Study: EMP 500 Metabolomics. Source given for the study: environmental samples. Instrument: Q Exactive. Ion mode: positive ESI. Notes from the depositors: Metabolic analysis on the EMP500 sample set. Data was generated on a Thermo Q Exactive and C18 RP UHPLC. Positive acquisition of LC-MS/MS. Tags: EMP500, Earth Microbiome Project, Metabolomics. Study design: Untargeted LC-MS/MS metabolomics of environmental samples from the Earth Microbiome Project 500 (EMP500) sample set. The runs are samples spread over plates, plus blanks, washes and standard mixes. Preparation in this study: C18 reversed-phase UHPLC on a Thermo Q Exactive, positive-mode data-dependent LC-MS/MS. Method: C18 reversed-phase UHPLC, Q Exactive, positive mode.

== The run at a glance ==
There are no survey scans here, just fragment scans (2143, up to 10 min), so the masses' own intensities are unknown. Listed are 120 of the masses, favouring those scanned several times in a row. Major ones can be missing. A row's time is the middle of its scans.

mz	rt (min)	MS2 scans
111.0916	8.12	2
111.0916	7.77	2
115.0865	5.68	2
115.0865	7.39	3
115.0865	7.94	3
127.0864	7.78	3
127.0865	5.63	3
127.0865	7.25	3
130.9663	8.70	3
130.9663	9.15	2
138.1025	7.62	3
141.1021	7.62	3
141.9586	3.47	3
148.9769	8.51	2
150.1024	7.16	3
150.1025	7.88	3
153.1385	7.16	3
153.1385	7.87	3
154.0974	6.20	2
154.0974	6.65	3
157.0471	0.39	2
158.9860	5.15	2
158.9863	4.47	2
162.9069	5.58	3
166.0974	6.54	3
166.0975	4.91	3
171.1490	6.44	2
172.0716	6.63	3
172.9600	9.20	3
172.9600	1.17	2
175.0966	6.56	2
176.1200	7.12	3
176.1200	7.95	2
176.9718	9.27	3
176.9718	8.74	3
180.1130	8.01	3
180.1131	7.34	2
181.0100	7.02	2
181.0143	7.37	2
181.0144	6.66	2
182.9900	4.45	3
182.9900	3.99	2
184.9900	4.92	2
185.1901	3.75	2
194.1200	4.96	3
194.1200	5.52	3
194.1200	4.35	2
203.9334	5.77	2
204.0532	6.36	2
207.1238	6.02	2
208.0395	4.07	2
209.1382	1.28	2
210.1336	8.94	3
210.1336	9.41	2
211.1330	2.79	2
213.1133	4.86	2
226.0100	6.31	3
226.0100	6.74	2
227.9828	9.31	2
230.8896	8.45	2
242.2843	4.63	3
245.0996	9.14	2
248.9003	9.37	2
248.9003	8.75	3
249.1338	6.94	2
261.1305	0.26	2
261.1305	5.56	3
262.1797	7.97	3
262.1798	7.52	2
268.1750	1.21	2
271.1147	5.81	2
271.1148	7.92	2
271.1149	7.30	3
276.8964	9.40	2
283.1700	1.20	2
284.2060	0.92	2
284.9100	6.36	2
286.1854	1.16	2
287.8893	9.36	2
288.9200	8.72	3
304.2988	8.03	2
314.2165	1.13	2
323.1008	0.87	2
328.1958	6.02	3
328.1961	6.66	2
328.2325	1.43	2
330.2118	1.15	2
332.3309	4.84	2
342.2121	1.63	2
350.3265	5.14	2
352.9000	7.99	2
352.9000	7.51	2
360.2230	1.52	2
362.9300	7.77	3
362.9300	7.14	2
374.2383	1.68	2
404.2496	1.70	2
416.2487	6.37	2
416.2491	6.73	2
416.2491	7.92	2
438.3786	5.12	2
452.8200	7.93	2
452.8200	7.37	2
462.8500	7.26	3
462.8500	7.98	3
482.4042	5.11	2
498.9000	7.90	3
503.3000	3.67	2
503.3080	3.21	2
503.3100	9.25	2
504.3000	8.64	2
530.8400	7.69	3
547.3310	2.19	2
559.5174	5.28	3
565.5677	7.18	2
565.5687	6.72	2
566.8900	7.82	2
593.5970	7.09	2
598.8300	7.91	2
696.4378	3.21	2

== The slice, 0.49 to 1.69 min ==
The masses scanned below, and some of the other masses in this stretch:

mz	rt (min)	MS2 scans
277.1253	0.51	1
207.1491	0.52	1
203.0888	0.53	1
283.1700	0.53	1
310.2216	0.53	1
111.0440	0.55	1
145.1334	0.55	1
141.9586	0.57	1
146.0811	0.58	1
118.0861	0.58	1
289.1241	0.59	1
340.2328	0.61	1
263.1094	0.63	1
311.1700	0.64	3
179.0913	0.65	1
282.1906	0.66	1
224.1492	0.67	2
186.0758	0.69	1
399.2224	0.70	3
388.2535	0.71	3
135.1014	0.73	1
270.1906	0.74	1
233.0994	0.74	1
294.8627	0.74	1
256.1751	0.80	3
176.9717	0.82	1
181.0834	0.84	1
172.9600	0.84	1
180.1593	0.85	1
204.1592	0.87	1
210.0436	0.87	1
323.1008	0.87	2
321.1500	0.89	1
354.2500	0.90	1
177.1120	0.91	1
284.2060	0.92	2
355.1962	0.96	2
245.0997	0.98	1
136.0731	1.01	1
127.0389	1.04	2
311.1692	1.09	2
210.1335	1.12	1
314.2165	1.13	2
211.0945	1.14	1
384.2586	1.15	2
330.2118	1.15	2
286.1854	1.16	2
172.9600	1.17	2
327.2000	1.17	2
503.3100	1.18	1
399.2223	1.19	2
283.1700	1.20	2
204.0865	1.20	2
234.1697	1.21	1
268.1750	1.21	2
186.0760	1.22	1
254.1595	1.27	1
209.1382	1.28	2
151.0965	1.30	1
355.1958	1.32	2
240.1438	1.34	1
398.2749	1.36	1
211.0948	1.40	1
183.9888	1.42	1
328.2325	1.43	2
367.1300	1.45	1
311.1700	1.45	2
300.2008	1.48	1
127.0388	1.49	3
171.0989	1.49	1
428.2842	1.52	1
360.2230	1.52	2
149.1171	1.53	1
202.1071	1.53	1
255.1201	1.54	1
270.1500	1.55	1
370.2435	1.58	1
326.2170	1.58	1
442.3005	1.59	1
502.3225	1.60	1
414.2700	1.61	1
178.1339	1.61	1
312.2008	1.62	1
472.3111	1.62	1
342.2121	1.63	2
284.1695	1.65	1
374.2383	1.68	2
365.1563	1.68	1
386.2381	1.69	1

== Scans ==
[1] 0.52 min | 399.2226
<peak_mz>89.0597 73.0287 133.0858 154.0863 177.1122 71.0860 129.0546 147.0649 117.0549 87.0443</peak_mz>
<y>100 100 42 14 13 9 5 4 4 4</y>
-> Ion C17H35O10+, likely [M+H]+ of C17H34O10; structure open.
Fragment ions:
177.1122 C8H17O4+
147.0649 C6H11O4+
129.0546 C6H9O3+
117.0549 C5H9O3+
89.0597 C4H9O2+
73.0287 C3H5O2+
71.0860 C5H11+
Candidates for C17H34O10 [M+H]+, with the chance of each:
O=COCCOCCOCCOCCOCCOCCOCCOCCO (in silico): 17%
O=C(O)CCOCCOCCOCCOCCOCCOCCOCCO: 15%
none of these: 68%

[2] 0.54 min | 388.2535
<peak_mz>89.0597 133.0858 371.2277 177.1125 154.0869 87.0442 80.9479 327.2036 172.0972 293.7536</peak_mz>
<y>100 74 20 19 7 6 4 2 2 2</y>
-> [M+NH4]+ of C16H34O9, probably Octaethylene glycol, OCCOCCOCCOCCOCCOCCOCCOCCO.
Fragment ions:
371.2277 C16H35O9+
177.1125 C8H17O4+
154.0869 C8H12NO2+
89.0597 C4H9O2+
87.0442 C4H7O2+
Candidates for C16H34O9 [M+NH4]+, with the chance of each:
Octaethylene glycol, OCCOCCOCCOCCOCCOCCOCCOCCO: 89%
none of these: 11%

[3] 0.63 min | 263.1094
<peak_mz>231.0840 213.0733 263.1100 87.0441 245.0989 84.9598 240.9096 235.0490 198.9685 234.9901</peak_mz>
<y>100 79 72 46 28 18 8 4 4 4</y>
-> Neutral losses: H2O to 245.0989, CH4O to 231.0840. Ranked ion formulas (unconfirmed): C15H19O2S+ 0.73. If C15H19O2S+: peaks explained: 245.0989 C15H17OS+, 231.0840 C14H15OS+, 213.0733 C14H13S+, 87.0441 C4H7O2+. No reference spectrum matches.

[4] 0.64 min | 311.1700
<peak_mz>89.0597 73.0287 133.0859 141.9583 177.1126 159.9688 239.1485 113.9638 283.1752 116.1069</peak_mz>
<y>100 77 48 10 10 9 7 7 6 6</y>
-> Ion C13H27O8+, likely [M+H]+ of C13H26O8; structure open.
Fragment ions:
283.1752 C12H27O7+
239.1485 C10H23O6+
177.1126 C8H17O4+
89.0597 C4H9O2+
73.0287 C3H5O2+
Candidates for C13H26O8 [M+H]+, with the chance of each:
O=COCCOCCOCCOCCOCCOCCO: 57%
O=C(O)CCOCCOCCOCCOCCOCCO: 3%
none of these: 40%

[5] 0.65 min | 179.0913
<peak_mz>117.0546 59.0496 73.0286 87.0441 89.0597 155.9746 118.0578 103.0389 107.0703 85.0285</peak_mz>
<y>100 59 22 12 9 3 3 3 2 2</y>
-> Ion C7H15O5+, likely [M+H]+ of C7H14O5; structure open.
Fragment ions:
117.0546 C5H9O3+
89.0597 C4H9O2+
87.0441 C4H7O2+
73.0286 C3H5O2+
59.0496 C3H7O+
Candidates for C7H14O5 [M+H]+, with the chance of each:
2-(2-hydroxyethoxy)ethyl 2-methoxyacetate, COCC(=O)OCCOCCO: 7%
methyl 2-[2-(2-hydroxyethoxy)ethoxy]acetate, COC(=O)COCCOCCO: 6%
none of these: 87%

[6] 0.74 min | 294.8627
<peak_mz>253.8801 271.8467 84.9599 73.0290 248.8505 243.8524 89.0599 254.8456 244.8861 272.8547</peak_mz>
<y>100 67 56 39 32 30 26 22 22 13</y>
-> Likely inorganic or metal-containing ion.

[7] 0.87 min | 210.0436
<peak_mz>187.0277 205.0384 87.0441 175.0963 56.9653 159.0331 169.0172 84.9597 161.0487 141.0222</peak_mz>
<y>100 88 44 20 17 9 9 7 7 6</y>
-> Probably not a sample metabolite as such: calcium adduct ion, CaC8H12NO3+.

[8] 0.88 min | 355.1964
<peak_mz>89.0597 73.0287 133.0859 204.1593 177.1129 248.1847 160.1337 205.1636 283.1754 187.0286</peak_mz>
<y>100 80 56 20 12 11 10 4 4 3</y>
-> Ion C15H31O9+, likely [M+H]+ of C15H30O9; structure open. Likely class: Carboxylic acids and derivatives.
Fragment ions:
177.1129 C8H17O4+
89.0597 C4H9O2+
73.0287 C3H5O2+
Candidates for C15H30O9 [M+H]+, with the chance of each:
O=COCCOCCOCCOCCOCCOCCOCCO (in silico): 22%
none of these: 78%

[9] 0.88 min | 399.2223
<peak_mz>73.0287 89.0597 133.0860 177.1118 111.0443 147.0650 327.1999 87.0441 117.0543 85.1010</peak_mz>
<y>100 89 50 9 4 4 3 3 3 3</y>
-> Ion C17H35O10+, likely [M+H]+ of C17H34O10; structure open.
Fragment ions:
177.1118 C8H17O4+
89.0597 C4H9O2+
73.0287 C3H5O2+
Candidates for C17H34O10 [M+H]+, with the chance of each:
O=COCCOCCOCCOCCOCCOCCOCCOCCO (in silico): 17%
O=C(O)CCOCCOCCOCCOCCOCCOCCOCCO: 15%
none of these: 68%

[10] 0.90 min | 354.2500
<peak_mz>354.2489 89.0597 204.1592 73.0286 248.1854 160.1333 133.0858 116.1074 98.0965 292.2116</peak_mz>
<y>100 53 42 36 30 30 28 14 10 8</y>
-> Best ion formula, uncertain: C16H36NO7+.
Fragment ions:
354.2489 precursor
292.2116 C14H30NO5+
248.1854 C12H26NO4+
204.1592 C10H22NO3+
160.1333 C8H18NO2+
116.1074 C6H14NO+
98.0965 C6H12N+
89.0597 C4H9O2+
73.0286 C3H5O2+

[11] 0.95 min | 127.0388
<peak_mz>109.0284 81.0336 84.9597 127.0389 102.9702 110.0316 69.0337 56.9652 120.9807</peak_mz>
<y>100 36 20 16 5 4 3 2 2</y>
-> Ion formula C6H7O3+; adduct and structure open.
Fragment ions:
127.0389 precursor
109.0284 C6H5O2+
81.0336 C5H5O+

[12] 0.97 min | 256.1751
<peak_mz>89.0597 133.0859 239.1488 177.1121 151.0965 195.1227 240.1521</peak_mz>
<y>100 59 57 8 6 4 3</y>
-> Best structure, with high confidence: pentaethylene glycol, OCCOCCOCCOCCOCCO (C10H22O6, [M+NH4]+).
Fragment ions:
239.1488 C10H23O6+
177.1121 C8H17O4+
151.0965 C6H15O4+
89.0597 C4H9O2+
Candidates for C10H22O6 [M+NH4]+, with the chance of each:
pentaethylene glycol, OCCOCCOCCOCCOCCO: 91%
none of these: 9%

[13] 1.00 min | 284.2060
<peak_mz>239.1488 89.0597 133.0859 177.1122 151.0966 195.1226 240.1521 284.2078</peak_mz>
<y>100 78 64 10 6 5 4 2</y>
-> Ion C12H30NO6+, likely [M+NH4]+ of C12H26O6; structure open.
Fragment ions:
284.2078 precursor
239.1488 C10H23O6+
195.1226 C8H19O5+
151.0966 C6H15O4+
89.0597 C4H9O2+
Candidates for C12H26O6 [M+NH4]+, with the chance of each:
3,6,9,12,15-Pentaoxaheptadecan-1-ol, CCOCCOCCOCCOCCOCCO: 54%
none of these: 46%

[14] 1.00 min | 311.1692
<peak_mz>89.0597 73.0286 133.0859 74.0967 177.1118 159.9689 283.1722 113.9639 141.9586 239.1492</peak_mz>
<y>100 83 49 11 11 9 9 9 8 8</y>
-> Ion C13H27O8+, likely [M+H]+ of C13H26O8; structure open.
Fragment ions:
239.1492 C10H23O6+
177.1118 C8H17O4+
89.0597 C4H9O2+
73.0286 C3H5O2+
Candidates for C13H26O8 [M+H]+, with the chance of each:
O=COCCOCCOCCOCCOCCOCCO: 57%
O=C(O)CCOCCOCCOCCOCCOCCO: 3%
none of these: 40%

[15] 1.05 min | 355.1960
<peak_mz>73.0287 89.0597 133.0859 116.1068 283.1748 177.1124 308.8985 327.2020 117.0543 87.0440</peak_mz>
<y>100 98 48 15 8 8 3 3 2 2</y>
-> Ion C15H31O9+, likely [M+H]+ of C15H30O9; structure open. Likely class: Carboxylic acids and derivatives.
Fragment ions:
283.1748 C12H27O7+
177.1124 C8H17O4+
89.0597 C4H9O2+
73.0287 C3H5O2+
Candidates for C15H30O9 [M+H]+, with the chance of each:
O=COCCOCCOCCOCCOCCOCCOCCO (in silico): 22%
none of these: 78%

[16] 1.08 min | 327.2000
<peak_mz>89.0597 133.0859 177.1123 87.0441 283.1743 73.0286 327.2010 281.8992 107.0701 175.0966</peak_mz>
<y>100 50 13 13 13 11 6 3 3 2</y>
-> Ion formula C14H31O8+; adduct and structure open.
Fragment ions:
327.2010 precursor
283.1743 C12H27O7+
177.1123 C8H17O4+
89.0597 C4H9O2+
87.0441 C4H7O2+
73.0286 C3H5O2+

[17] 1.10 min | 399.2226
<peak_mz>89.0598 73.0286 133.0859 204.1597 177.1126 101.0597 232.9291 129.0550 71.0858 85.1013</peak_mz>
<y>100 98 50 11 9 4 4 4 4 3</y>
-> Ion C17H35O10+, likely [M+H]+ of C17H34O10; structure open.
Fragment ions:
177.1126 C8H17O4+
89.0598 C4H9O2+
73.0286 C3H5O2+
Candidates for C17H34O10 [M+H]+, with the chance of each:
O=COCCOCCOCCOCCOCCOCCOCCOCCO (in silico): 17%
O=C(O)CCOCCOCCOCCOCCOCCOCCOCCO: 15%
none of these: 68%

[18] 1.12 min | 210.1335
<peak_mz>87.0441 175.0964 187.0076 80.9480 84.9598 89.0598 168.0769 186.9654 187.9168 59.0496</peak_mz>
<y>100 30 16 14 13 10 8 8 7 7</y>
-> Ion C8H20NO5+, likely [M+NH4]+ of C8H16O5; structure open.
Fragment ions:
175.0964 C8H15O4+
89.0598 C4H9O2+
87.0441 C4H7O2+
59.0496 C3H7O+
Candidates for C8H16O5 [M+NH4]+, with the chance of each:
2-[2-[2-(2-hydroxyethoxy)ethoxy]ethoxy]acetaldehyde, O=CCOCCOCCOCCO: 9%
2-(2-hydroxyethoxy)ethyl 4-hydroxybutanoate, O=C(CCCO)OCCOCCO: 9%
none of these: 82%

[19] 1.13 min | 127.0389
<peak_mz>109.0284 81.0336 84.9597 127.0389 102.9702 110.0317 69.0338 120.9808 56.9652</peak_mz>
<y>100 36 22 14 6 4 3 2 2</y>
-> Ion formula C6H7O3+; adduct and structure open.
Fragment ions:
127.0389 precursor
109.0284 C6H5O2+
81.0336 C5H5O+

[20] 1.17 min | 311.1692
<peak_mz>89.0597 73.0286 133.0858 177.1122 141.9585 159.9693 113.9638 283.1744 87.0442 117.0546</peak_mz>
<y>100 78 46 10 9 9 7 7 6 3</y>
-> Ion C13H27O8+, likely [M+H]+ of C13H26O8; structure open.
Fragment ions:
283.1744 C12H27O7+
177.1122 C8H17O4+
89.0597 C4H9O2+
87.0442 C4H7O2+
73.0286 C3H5O2+
Candidates for C13H26O8 [M+H]+, with the chance of each:
O=COCCOCCOCCOCCOCCOCCO: 58%
O=C(O)CCOCCOCCOCCOCCOCCO: 3%
none of these: 39%

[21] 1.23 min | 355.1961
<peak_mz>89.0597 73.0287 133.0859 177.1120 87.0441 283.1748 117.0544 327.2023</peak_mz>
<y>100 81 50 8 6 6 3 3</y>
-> Ion C15H31O9+, likely [M+H]+ of C15H30O9; structure open. Likely class: Carboxylic acids and derivatives.
Fragment ions:
283.1748 C12H27O7+
177.1120 C8H17O4+
89.0597 C4H9O2+
87.0441 C4H7O2+
73.0287 C3H5O2+
Candidates for C15H30O9 [M+H]+, with the chance of each:
O=COCCOCCOCCOCCOCCOCCOCCO (in silico): 22%
none of these: 78%

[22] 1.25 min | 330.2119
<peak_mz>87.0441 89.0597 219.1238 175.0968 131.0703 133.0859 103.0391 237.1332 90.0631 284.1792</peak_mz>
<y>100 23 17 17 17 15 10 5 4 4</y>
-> Ion C13H32NO8+, likely [M+NH4]+ of C13H28O8; structure open.
Fragment ions:
237.1332 C10H21O6+
219.1238 C10H19O5+
175.0968 C8H15O4+
131.0703 C6H11O3+
103.0391 C4H7O3+
89.0597 C4H9O2+
87.0441 C4H7O2+
Candidates for C13H28O8 [M+NH4]+, with the chance of each:
COC(O)COCCOCCOCCOCCOCCO: 34%
none of these: 66%

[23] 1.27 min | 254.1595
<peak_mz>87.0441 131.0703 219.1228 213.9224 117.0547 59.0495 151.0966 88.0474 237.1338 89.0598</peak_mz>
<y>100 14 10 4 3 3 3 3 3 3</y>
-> Ion formula C10H24NO6+; adduct and structure open.
Fragment ions:
219.1228 C10H19O5+
131.0703 C6H11O3+
87.0441 C4H7O2+

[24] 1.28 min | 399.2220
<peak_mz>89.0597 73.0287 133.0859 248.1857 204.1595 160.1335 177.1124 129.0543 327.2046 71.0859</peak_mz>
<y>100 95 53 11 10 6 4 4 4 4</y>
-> Ion C17H35O10+, likely [M+H]+ of C17H34O10; structure open.
Fragment ions:
89.0597 C4H9O2+
73.0287 C3H5O2+
Candidates for C17H34O10 [M+H]+, with the chance of each:
O=COCCOCCOCCOCCOCCOCCOCCOCCO (in silico): 17%
O=C(O)CCOCCOCCOCCOCCOCCOCCOCCO: 15%
none of these: 68%

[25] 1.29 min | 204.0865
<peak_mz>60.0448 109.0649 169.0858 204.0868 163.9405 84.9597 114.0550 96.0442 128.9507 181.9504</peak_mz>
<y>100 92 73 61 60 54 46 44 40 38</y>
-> Ion formula C8H14NO5+; adduct and structure open.
Fragment ions:
204.0868 precursor
114.0550 C5H8NO2+
109.0649 C7H9O+
96.0442 C5H6NO+
60.0448 C2H6NO+
Candidates, with the chance of each:
CC1=NC2C(O1)OC(CO)C(O)C2O as [M+H]+: 14%
N-Acetyl-glucopyranosylamine, CC(=O)NC1OC(CO)C(O)C(O)C1O as [M+H-H2O]+: 4%
CC(=O)NC(C=O)C1OCC(O)C1O as [M+H]+: 4%
none of these: 78%

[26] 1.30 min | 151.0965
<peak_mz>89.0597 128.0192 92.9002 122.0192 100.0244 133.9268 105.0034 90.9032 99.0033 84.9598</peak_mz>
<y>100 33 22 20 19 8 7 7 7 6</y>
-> Ion C6H15O4+, likely [M+H]+ of C6H14O4; structure open.
Fragment ions:
89.0597 C4H9O2+
Candidates for C6H14O4 [M+H]+, with the chance of each:
Triethylene glycol, OCCOCCOCCO: 56%
none of these: 44%

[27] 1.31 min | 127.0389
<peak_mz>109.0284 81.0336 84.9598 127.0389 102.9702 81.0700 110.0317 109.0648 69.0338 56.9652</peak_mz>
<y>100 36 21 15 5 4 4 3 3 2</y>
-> Ion formula C6H7O3+; adduct and structure open.
Fragment ions:
127.0389 precursor
109.0284 C6H5O2+
81.0336 C5H5O+

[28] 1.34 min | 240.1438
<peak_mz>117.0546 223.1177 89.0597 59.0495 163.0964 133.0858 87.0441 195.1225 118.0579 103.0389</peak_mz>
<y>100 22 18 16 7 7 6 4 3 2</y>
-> Ion formula C9H22NO6+; adduct and structure open. Likely class: Carboxylic acids and derivatives.
Fragment ions:
223.1177 C9H19O6+
163.0964 C7H15O4+
117.0546 C5H9O3+
89.0597 C4H9O2+
87.0441 C4H7O2+
59.0495 C3H7O+

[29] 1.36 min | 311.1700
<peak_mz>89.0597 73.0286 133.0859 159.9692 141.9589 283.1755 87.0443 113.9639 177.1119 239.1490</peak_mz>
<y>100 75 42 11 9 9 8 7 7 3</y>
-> Ion C13H27O8+, likely [M+H]+ of C13H26O8; structure open.
Fragment ions:
283.1755 C12H27O7+
177.1119 C8H17O4+
89.0597 C4H9O2+
87.0443 C4H7O2+
73.0286 C3H5O2+
Candidates for C13H26O8 [M+H]+, with the chance of each:
O=COCCOCCOCCOCCOCCOCCO: 57%
O=C(O)CCOCCOCCOCCOCCOCCO: 3%
none of these: 40%

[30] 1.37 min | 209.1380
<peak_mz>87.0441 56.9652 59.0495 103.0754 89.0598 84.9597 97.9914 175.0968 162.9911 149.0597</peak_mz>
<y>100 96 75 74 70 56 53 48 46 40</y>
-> Tentatively COCCOCCOCCOCCO or a related isomer (C9H20O5, [M+H]+).

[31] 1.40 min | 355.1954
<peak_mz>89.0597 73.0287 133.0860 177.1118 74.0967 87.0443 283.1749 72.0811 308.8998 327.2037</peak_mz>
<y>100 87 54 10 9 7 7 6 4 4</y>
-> Ion C15H31O9+, likely [M+H]+ of C15H30O9; structure open.
Fragment ions:
283.1749 C12H27O7+
177.1118 C8H17O4+
89.0597 C4H9O2+
87.0443 C4H7O2+
73.0287 C3H5O2+
Candidates for C15H30O9 [M+H]+, with the chance of each:
O=COCCOCCOCCOCCOCCOCCOCCO (in silico): 22%
none of these: 78%

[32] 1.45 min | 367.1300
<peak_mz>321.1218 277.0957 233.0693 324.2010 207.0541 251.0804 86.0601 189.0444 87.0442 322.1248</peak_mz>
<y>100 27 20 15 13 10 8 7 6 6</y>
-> Ranked ion formulas (unconfirmed): C20H19N2O5+ 0.66. Top candidate: [M+H]+ of C20H18N2O5. If C20H19N2O5+: fragments: 321.1218 C19H17N2O3+, 251.0804 C15H11N2O2+, 87.0442 C4H7O2+, 86.0601 C4H8NO+. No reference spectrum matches.

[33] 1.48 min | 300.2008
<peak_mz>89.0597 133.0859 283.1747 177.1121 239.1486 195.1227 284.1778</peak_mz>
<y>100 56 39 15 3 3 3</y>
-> Best structure, with high confidence: Hexaethylene glycol, OCCOCCOCCOCCOCCOCCO (C12H26O7, [M+NH4]+).
Fragment ions:
283.1747 C12H27O7+
89.0597 C4H9O2+
Candidates for C12H26O7 [M+NH4]+, with the chance of each:
Hexaethylene glycol, OCCOCCOCCOCCOCCOCCO: 95%
none of these: 5%

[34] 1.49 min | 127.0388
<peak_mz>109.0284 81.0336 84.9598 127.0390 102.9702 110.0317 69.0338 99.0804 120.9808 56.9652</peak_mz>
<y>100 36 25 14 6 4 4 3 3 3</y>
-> Ion formula C6H7O3+; adduct and structure open.
Fragment ions:
127.0390 precursor
109.0284 C6H5O2+
81.0336 C5H5O+

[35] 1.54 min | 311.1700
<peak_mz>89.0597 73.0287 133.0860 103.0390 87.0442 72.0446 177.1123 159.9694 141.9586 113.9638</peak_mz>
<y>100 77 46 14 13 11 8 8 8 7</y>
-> Ion C13H27O8+, likely [M+H]+ of C13H26O8; structure open.
Fragment ions:
177.1123 C8H17O4+
103.0390 C4H7O3+
89.0597 C4H9O2+
87.0442 C4H7O2+
73.0287 C3H5O2+
Candidates for C13H26O8 [M+H]+, with the chance of each:
O=COCCOCCOCCOCCOCCOCCO: 57%
O=C(O)CCOCCOCCOCCOCCOCCO: 3%
none of these: 40%

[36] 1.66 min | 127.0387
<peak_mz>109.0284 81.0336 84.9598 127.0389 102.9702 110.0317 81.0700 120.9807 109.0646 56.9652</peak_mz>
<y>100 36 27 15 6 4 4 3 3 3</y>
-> Ion formula C6H7O3+; adduct and structure open.
Fragment ions:
127.0389 precursor
109.0284 C6H5O2+
81.0336 C5H5O+

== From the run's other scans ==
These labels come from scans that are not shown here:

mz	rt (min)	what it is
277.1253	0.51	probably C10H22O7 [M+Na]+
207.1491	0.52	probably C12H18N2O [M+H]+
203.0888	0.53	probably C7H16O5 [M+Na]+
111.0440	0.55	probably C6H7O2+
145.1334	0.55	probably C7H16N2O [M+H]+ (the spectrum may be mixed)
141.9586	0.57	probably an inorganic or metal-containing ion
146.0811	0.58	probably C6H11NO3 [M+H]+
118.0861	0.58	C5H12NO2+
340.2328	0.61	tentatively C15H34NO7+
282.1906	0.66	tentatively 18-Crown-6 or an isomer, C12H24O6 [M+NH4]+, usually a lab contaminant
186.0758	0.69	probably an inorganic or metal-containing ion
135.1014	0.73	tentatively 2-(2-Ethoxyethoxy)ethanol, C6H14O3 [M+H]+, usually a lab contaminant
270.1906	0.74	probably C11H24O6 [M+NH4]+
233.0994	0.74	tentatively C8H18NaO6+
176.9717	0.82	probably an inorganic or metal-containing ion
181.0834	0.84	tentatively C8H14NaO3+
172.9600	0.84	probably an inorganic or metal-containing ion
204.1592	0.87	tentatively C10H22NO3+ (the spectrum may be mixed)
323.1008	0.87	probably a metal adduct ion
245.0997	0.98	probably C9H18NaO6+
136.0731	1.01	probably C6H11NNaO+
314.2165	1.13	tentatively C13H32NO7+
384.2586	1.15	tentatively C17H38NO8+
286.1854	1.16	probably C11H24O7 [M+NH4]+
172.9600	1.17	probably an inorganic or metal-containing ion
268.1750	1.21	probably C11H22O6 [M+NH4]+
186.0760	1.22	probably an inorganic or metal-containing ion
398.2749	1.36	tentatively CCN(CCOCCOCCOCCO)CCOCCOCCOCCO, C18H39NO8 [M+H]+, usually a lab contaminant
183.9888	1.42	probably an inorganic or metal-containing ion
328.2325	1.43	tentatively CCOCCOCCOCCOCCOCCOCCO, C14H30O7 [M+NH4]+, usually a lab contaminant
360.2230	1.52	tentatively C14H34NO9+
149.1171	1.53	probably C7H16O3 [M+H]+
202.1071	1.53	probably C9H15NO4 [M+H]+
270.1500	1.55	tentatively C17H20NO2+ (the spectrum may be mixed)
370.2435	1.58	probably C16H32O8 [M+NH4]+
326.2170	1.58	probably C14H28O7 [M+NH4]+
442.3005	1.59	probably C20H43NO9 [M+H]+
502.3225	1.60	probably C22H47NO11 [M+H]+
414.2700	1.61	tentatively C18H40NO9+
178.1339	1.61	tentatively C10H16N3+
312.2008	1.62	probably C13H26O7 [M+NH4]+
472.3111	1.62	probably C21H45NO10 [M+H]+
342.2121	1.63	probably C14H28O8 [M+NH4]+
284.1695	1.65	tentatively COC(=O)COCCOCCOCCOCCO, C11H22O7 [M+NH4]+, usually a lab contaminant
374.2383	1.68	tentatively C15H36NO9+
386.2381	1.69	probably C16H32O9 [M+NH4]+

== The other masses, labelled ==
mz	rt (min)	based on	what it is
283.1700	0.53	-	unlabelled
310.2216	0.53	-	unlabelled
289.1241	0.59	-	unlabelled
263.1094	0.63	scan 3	unlabelled
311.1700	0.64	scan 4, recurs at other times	probably C13H26O8 [M+H]+ (perhaps background, or a peak's tail)
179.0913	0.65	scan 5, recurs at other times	probably C7H14O5 [M+H]+ (perhaps background, or a peak's tail)
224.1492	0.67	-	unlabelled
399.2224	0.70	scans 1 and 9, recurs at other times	probably C17H34O10 [M+H]+ (perhaps background, or a peak's tail)
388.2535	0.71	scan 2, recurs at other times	likely Octaethylene glycol, C16H34O9 [M+NH4]+, usually a lab contaminant (perhaps background, or a peak's tail)
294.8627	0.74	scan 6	probably an inorganic or metal-containing ion
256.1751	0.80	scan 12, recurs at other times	pentaethylene glycol, C10H22O6 [M+NH4]+, usually a lab contaminant (perhaps background, or a peak's tail)
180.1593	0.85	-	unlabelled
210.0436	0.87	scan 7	probably a calcium adduct ion
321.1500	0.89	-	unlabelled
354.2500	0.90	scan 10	tentatively C16H36NO7+
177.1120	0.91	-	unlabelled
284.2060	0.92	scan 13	probably C12H26O6 [M+NH4]+
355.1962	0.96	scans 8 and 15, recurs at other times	probably C15H30O9 [M+H]+ (perhaps background, or a peak's tail)
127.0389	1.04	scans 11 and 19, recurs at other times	C6H7O3+ (perhaps background, or a peak's tail)
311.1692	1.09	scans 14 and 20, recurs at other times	probably C13H26O8 [M+H]+ (perhaps background, or a peak's tail)
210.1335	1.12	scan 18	probably C8H16O5 [M+NH4]+
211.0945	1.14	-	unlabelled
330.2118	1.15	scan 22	probably C13H28O8 [M+NH4]+
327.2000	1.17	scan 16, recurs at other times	C14H31O8+ (perhaps background, or a peak's tail)
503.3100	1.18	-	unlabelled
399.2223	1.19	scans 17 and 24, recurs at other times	probably C17H34O10 [M+H]+ (perhaps background, or a peak's tail)
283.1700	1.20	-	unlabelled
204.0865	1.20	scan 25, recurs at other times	C8H14NO5+ (perhaps background, or a peak's tail)
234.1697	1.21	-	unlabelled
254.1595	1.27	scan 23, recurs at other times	C10H24NO6+ (perhaps background, or a peak's tail)
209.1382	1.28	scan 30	tentatively COCCOCCOCCOCCO or an isomer, C9H20O5 [M+H]+, usually a lab contaminant
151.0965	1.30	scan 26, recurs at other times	probably C6H14O4 [M+H]+ (perhaps background, or a peak's tail)
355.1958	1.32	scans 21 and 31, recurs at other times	probably C15H30O9 [M+H]+ (perhaps background, or a peak's tail)
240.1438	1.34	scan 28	C9H22NO6+
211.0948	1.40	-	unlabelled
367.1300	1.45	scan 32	unlabelled
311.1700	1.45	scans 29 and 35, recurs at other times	probably C13H26O8 [M+H]+ (perhaps background, or a peak's tail)
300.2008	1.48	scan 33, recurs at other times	Hexaethylene glycol, C12H26O7 [M+NH4]+, usually a lab contaminant (perhaps background, or a peak's tail)
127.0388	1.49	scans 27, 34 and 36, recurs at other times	C6H7O3+ (perhaps background, or a peak's tail)
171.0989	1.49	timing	probably [M+Na]+ of the molecule that gives 149.1171 (C7H16O3)
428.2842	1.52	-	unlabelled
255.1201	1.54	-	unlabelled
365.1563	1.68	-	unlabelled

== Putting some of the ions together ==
- At 1.53 min, 2 masses probably come from one molecule, C7H16O3: 149.1171 [M+H]+ and 171.0989 [M+Na]+.